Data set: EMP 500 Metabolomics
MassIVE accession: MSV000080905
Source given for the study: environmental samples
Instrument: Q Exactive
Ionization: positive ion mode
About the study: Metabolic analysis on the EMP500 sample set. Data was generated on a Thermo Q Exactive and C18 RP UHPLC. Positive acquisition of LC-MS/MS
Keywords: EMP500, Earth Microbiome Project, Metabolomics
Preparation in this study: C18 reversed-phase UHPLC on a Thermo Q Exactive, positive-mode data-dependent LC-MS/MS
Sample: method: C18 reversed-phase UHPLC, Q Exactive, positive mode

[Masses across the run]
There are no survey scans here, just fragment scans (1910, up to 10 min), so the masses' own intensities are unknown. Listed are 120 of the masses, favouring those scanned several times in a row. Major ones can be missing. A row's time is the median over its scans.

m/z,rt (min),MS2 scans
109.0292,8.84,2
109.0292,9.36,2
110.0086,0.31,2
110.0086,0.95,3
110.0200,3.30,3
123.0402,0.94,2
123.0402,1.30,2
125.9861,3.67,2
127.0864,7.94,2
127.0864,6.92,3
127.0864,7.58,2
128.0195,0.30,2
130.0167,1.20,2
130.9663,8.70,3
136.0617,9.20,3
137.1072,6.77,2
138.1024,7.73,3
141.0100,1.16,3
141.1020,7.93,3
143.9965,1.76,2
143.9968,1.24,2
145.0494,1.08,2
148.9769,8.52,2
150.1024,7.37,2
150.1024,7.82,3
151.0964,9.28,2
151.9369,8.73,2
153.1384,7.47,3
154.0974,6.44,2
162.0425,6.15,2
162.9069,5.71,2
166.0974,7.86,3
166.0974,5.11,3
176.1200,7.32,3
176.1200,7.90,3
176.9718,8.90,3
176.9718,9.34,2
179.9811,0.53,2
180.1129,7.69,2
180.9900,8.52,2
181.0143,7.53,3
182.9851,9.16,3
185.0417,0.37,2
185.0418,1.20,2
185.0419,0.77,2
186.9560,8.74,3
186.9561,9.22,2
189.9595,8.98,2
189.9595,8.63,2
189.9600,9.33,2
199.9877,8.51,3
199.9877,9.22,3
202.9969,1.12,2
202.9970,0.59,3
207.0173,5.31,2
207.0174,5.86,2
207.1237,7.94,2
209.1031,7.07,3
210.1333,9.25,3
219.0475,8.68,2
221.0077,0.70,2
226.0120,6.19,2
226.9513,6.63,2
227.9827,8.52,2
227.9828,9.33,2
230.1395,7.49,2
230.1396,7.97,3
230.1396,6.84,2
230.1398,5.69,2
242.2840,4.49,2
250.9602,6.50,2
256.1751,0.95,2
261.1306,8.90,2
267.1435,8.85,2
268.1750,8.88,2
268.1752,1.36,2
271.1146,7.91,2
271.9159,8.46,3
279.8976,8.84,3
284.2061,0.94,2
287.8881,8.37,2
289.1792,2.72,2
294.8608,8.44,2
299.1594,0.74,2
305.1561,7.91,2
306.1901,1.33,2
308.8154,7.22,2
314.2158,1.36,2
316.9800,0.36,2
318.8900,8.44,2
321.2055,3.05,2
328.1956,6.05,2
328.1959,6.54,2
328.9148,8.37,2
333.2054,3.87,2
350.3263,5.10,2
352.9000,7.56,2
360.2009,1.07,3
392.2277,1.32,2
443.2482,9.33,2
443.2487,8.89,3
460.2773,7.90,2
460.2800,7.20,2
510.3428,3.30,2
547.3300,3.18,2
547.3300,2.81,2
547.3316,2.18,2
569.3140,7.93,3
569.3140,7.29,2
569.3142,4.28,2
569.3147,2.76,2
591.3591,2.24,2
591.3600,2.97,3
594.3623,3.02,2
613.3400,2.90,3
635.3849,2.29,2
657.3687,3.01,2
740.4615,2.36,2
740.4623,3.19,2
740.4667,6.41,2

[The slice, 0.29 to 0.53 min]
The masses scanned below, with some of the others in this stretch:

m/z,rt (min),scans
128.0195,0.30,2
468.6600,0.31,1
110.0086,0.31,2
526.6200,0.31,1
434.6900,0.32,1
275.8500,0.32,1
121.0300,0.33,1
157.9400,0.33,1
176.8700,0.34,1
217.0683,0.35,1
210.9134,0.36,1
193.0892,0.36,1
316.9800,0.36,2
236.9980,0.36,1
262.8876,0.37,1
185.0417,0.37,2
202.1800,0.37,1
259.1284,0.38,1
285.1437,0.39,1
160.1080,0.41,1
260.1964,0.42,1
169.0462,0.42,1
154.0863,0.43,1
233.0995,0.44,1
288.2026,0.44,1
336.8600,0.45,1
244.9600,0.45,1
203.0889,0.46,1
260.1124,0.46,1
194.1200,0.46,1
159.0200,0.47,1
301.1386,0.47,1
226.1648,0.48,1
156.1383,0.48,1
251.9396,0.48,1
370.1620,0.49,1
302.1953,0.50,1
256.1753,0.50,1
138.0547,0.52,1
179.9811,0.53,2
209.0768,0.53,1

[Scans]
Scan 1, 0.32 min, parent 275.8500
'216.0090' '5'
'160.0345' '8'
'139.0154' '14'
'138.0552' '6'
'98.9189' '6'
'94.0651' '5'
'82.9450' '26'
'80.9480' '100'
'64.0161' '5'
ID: Likely inorganic or metal-containing ion.

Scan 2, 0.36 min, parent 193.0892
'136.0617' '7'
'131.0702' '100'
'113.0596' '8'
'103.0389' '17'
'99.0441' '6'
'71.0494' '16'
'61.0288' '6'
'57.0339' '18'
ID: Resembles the [M+H]+ spectrum of a known compound (C[S+](C)CCC(O)CC(=O)[O-], m/z 179.0736); the precursor differs by +CH2. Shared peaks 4, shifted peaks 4. Likely C8H16O3S, observed as [M+H]+. The scaffold is a hypothesis.
Annotated peaks: 57.0339 C3H5O+; 61.0288 C2H5O2+; 71.0494 C4H7O+; 99.0441 C5H7O2+; 103.0389 C4H7O3+ (loss of C4H10S); 113.0596 C6H9O2+; 131.0702 C6H11O3+ (loss of C2H6S)

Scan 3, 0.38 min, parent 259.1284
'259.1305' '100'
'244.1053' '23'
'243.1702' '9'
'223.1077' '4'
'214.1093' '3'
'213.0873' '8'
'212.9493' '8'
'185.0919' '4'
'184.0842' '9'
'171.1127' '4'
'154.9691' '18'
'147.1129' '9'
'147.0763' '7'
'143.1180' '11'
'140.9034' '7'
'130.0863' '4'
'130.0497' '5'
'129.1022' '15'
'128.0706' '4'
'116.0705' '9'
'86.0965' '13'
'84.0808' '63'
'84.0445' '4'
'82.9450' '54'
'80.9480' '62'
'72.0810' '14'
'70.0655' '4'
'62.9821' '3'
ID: Mass differences fit C2H6O to 213.0873. Low-mass fragments fit 171.1127 C8H15N2O2+, 147.1129 C6H15N2O2+, 147.0763 C5H11N2O3+, 143.1180 C7H15N2O+, 130.0863 C6H12NO2+, 130.0497 C5H8NO3+, 129.1022 C6H13N2O+, 128.0706 C6H10NO2+, 116.0705 C5H10NO2+, 86.0965 C5H12N+, 84.0808 C5H10N+, 84.0445 C4H6NO+, 72.0810 C4H10N+, 70.0655 C4H8N+. Commonly read as 86.0965 (leucine or isoleucine immonium), 84.0808 (lysine or pipecolate immonium), though other structures fit. Formula: undetermined. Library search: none.

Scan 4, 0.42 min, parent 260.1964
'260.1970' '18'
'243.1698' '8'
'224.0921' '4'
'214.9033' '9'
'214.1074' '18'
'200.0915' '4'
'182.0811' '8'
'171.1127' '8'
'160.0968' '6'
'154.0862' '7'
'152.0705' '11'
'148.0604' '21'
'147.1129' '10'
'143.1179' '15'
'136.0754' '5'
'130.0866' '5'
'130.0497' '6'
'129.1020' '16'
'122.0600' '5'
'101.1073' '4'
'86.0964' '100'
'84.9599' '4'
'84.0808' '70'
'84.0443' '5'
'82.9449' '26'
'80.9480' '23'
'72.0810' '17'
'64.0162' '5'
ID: Likely formula C12H25N3O3 ([M+H]+, ion C12H26N3O3+). Likely class: Carboxylic acids and derivatives.
Annotated peaks: 72.0810 C4H10N+; 84.0443 C4H6NO+; 84.0808 C5H10N+; 86.0964 C5H12N+; 101.1073 C5H13N2+; 122.0600 C7H8NO+; 129.1020 C6H13N2O+; 130.0497 C5H8NO3+; 130.0866 C6H12NO2+; 136.0754 C8H10NO+; 143.1179 C7H15N2O+; 147.1129 C6H15N2O2+; 160.0968 C7H14NO3+; 171.1127 C8H15N2O2+ (loss of C4H11NO); 243.1698 C12H23N2O3+ (loss of NH3); 260.1970 C12H26N3O3+ (precursor)

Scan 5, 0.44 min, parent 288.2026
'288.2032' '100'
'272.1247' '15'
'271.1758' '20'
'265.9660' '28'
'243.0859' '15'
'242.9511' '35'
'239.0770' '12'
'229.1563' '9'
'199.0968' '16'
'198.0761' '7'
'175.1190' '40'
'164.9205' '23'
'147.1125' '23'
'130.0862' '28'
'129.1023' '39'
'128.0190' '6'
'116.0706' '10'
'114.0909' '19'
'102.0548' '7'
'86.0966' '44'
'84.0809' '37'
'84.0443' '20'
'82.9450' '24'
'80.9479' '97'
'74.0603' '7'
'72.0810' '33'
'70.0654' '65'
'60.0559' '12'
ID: Ion formula probably C12H26N5O3+. Likely class: Carboxylic acids and derivatives.
Possible structures for C12H25N5O3 [M+H]+ (probability): 0.13 LR dipeptide, CC(C)CC(N)C(=O)NC(CCCN=C(N)N)C(=O)O; 0.04 Arginylleucine, CC(C)CC(NC(=O)C(N)CCCNC(=N)N)C(=O)O; 0.83 not listed
Annotated peaks: 70.0654 C4H8N+; 72.0810 C4H10N+; 74.0603 C3H8NO+; 84.0443 C4H6NO+; 84.0809 C5H10N+; 86.0966 C5H12N+; 102.0548 C4H8NO2+; 114.0909 C6H12NO+; 116.0706 C5H10NO2+; 129.1023 C6H13N2O+; 130.0862 C6H12NO2+; 147.1125 C6H15N2O2+; 175.1190 C6H15N4O2+; 271.1758 C12H23N4O3+ (loss of NH3); 288.2032 C12H26N5O3+ (precursor)

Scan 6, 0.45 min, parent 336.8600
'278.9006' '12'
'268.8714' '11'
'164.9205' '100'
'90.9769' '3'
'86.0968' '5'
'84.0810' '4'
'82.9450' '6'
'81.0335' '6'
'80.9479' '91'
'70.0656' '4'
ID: Likely inorganic or metal-containing ion.

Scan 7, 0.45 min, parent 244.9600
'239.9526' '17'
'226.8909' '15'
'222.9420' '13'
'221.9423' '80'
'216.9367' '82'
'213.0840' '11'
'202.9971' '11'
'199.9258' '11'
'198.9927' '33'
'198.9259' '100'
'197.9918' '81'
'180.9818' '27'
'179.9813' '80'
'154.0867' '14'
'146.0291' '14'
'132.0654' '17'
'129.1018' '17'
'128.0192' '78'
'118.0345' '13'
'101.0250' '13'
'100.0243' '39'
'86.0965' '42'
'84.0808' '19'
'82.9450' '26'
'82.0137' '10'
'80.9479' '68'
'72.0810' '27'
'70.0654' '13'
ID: Likely inorganic or metal-containing ion.

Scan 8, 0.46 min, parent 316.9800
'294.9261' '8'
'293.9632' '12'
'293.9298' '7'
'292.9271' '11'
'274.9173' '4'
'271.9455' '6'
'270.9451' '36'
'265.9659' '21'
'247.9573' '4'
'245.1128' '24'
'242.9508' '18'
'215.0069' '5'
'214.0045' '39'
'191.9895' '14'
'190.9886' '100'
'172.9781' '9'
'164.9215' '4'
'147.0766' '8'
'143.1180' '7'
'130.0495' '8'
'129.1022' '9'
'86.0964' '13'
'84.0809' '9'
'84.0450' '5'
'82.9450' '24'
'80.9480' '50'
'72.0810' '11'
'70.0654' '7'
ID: Likely inorganic or metal-containing ion.

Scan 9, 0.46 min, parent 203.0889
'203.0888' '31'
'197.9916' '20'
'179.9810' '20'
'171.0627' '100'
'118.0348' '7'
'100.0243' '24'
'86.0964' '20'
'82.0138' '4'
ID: Mass differences fit CH4O to 171.0627. Formula: undetermined. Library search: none.

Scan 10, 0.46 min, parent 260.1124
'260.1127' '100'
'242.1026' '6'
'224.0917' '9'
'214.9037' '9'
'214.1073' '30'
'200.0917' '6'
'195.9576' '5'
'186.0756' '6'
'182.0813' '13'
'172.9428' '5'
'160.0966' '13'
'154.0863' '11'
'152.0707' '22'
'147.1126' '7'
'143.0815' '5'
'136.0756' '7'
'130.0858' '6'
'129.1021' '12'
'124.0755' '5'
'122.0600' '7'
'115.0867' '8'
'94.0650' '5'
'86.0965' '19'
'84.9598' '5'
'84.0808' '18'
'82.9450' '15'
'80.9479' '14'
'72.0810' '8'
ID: Likely formula C11H17NO6 ([M+H]+, ion C11H18NO6+).
Annotated peaks: 72.0810 C4H10N+; 84.0808 C5H10N+; 86.0965 C5H12N+; 94.0650 C6H8N+; 122.0600 C7H8NO+; 124.0755 C7H10NO+; 130.0858 C6H12NO2+; 136.0756 C8H10NO+; 152.0707 C8H10NO2+; 154.0863 C8H12NO2+; 160.0966 C7H14NO3+; 182.0813 C9H12NO3+ (loss of C2H6O3); 186.0756 C8H12NO4+ (loss of C3H6O2); 200.0917 C9H14NO4+ (loss of C2H4O2); 214.1073 C10H16NO4+ (loss of CH2O2); 224.0917 C11H14NO4+ (loss of 2 H2O); 242.1026 C11H16NO5+ (loss of H2O); 260.1127 C11H18NO6+ (precursor)

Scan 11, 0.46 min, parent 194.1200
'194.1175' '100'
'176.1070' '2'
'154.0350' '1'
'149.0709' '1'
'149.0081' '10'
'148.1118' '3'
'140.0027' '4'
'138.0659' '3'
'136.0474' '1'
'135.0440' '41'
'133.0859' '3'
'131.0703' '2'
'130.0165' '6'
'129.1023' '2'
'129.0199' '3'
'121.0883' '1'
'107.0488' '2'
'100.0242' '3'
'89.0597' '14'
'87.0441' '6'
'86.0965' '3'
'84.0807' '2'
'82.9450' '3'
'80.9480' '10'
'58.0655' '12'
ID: Low-mass fragments fit 89.0597 C4H9O2+, 86.0965 C5H12N+, 58.0655 C3H8N+. Commonly read as 89.0597 (polyethylene glycol unit), though other structures fit. Formula: undetermined. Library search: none.

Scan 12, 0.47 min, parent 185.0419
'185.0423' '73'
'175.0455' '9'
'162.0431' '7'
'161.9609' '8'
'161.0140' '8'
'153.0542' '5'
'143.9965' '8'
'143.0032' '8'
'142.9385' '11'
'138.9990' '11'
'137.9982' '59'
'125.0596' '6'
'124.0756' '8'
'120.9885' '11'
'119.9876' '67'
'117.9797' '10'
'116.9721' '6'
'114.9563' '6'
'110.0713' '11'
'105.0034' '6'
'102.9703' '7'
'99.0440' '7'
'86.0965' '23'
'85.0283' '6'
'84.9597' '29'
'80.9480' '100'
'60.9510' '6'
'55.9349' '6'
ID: Low-mass fragments fit 99.0440 C5H7O2+, 85.0283 C4H5O2+. Formula: undetermined. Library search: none.

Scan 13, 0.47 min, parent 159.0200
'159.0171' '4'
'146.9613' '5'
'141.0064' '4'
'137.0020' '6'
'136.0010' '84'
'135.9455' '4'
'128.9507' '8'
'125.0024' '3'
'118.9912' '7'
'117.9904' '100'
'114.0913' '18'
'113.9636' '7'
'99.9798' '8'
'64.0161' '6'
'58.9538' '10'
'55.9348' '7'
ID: Likely inorganic or metal-containing ion. This scan alone may not settle the call.

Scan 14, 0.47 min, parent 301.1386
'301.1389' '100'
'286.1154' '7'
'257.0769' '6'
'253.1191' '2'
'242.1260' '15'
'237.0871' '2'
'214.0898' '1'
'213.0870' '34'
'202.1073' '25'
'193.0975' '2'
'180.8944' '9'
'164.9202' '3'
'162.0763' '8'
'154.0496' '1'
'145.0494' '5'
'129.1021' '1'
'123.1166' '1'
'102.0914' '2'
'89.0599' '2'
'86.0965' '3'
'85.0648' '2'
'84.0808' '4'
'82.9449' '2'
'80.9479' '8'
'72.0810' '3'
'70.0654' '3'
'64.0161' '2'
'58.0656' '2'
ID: Ion formula probably C13H21N2O6+. This ion alone may not settle the call.
Annotated peaks: 58.0656 C3H8N+; 70.0654 C4H8N+; 72.0810 C4H10N+; 84.0808 C5H10N+; 85.0648 C5H9O+; 86.0965 C5H12N+; 89.0599 C4H9O2+; 102.0914 C5H12NO+; 123.1166 C9H15+; 129.1021 C6H13N2O+; 145.0494 C6H9O4+; 154.0496 C7H8NO3+; 162.0763 C6H12NO4+; 193.0975 C10H13N2O2+; 202.1073 C9H16NO4+ (loss of C4H5NO2); 213.0870 C9H13N2O4+ (loss of C4H8O2); 237.0871 C11H13N2O4+; 242.1260 C11H18N2O4+•; 253.1191 C12H17N2O4+ (loss of CH4O2); 257.0769 C10H13N2O6+ (loss of C3H8); 286.1154 C12H18N2O6+•; 301.1389 C13H21N2O6+ (precursor)

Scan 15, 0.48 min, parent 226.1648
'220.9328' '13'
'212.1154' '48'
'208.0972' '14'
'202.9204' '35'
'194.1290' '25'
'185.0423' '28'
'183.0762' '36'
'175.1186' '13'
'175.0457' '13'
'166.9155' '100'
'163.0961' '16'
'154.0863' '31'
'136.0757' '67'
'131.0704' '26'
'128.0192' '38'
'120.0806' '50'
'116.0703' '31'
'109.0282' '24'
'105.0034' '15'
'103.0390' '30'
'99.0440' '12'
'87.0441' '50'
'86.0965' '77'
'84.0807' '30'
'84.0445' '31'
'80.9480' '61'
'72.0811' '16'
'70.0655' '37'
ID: Ion formula C9H24NO5+; adduct and structure open. This scan alone may not settle the call.

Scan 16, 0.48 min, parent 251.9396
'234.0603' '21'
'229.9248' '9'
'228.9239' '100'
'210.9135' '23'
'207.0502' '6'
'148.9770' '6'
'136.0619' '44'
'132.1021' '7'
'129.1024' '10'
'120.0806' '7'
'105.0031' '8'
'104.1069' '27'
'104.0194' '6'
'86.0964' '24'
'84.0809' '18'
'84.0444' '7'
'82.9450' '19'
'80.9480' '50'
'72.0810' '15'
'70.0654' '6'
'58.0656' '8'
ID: Likely inorganic or metal-containing ion. This scan alone may not settle the call.

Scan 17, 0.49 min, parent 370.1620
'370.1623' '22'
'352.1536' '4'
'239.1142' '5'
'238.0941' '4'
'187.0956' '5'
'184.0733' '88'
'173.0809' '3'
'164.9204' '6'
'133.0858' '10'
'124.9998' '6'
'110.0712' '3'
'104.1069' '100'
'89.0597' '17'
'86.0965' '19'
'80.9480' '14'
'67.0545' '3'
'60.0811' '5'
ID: Tentatively the lipid LPC 6:1;O (C14H28NO8P, [M+H]+).
Annotated peaks: 60.0811 C3H10N+; 86.0965 C5H12N+; 89.0597 C4H9O2+; 104.1069 C5H14NO+; 124.9998 C2H6O4P+; 184.0733 C5H15NO4P+; 187.0956 C9H15O4+; 370.1623 C14H29NO8P+ (precursor)

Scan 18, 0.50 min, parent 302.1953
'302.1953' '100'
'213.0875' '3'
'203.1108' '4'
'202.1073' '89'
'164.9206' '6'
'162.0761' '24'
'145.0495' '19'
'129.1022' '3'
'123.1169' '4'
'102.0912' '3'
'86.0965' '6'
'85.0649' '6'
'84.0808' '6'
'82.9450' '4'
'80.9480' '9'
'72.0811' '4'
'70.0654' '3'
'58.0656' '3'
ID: Likely CC1(C)CC(O)CC(C)(C)N1CCOC(=O)CCC(=O)O (C15H27NO5, [M+H]+).
Possible structures for C15H27NO5 [M+H]+ (probability): 0.72 CC1(C)CC(O)CC(C)(C)N1CCOC(=O)CCC(=O)O; 0.28 not listed
Annotated peaks: 72.0811 C4H10N+; 84.0808 C5H10N+ tetrahydropyridinium (piperidine type); 85.0649 C5H9O+; 86.0965 C5H12N+; 123.1169 C9H15+; 145.0495 C6H9O4+; 162.0761 C6H12NO4+; 202.1073 C9H16NO4+; 302.1953 C15H28NO5+ (precursor)

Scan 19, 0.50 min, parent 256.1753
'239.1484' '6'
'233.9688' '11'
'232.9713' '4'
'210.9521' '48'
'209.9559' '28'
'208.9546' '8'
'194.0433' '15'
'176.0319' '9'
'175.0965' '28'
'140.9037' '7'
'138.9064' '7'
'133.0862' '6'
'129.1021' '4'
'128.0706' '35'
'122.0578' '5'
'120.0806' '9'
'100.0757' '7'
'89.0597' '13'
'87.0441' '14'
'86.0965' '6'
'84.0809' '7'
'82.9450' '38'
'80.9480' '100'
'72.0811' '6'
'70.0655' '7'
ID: Ion formula C10H26NO6+; adduct and structure open. Much of the strong signal is not assigned to this ion.

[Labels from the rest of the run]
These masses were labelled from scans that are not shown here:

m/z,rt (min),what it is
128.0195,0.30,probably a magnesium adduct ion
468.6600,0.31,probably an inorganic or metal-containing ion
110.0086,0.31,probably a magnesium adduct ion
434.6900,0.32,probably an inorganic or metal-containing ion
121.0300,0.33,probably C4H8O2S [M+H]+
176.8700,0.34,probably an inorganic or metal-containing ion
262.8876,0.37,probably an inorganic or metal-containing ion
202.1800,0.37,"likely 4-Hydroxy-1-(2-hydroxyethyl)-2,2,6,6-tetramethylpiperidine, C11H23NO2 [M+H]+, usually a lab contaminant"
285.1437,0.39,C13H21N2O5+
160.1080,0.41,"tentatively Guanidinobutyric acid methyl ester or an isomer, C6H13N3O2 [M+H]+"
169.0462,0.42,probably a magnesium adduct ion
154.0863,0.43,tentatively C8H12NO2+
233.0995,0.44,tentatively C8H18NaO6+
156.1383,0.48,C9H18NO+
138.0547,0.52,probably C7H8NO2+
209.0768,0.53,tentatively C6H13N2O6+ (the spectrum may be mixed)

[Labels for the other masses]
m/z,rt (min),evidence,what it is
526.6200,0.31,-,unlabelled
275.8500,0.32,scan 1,probably an inorganic or metal-containing ion
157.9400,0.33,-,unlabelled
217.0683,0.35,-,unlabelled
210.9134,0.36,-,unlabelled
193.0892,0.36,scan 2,probably C8H16O3S [M+H]+
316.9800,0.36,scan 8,probably an inorganic or metal-containing ion
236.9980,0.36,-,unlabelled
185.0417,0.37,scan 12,unlabelled
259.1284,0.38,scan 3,unlabelled
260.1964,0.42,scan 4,probably C12H25N3O3 [M+H]+
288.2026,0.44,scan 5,tentatively C12H26N5O3+
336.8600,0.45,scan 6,probably an inorganic or metal-containing ion
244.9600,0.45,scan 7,probably an inorganic or metal-containing ion
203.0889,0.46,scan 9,unlabelled
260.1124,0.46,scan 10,probably C11H17NO6 [M+H]+
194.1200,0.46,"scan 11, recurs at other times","unlabelled (perhaps background, or a peak's tail)"
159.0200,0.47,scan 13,probably an inorganic or metal-containing ion
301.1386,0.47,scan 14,tentatively C13H21N2O6+
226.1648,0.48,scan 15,probably C9H24NO5+
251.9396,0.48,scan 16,probably an inorganic or metal-containing ion
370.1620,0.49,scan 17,"tentatively LPC 6:1;O, C14H28NO8P [M+H]+"
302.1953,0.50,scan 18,"likely CC1(C)CC(O)CC(C)(C)N1CCOC(=O)CCC(=O)O, C15H27NO5 [M+H]+, usually a lab contaminant"
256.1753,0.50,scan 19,probably C10H26NO6+ (the spectrum may be mixed)
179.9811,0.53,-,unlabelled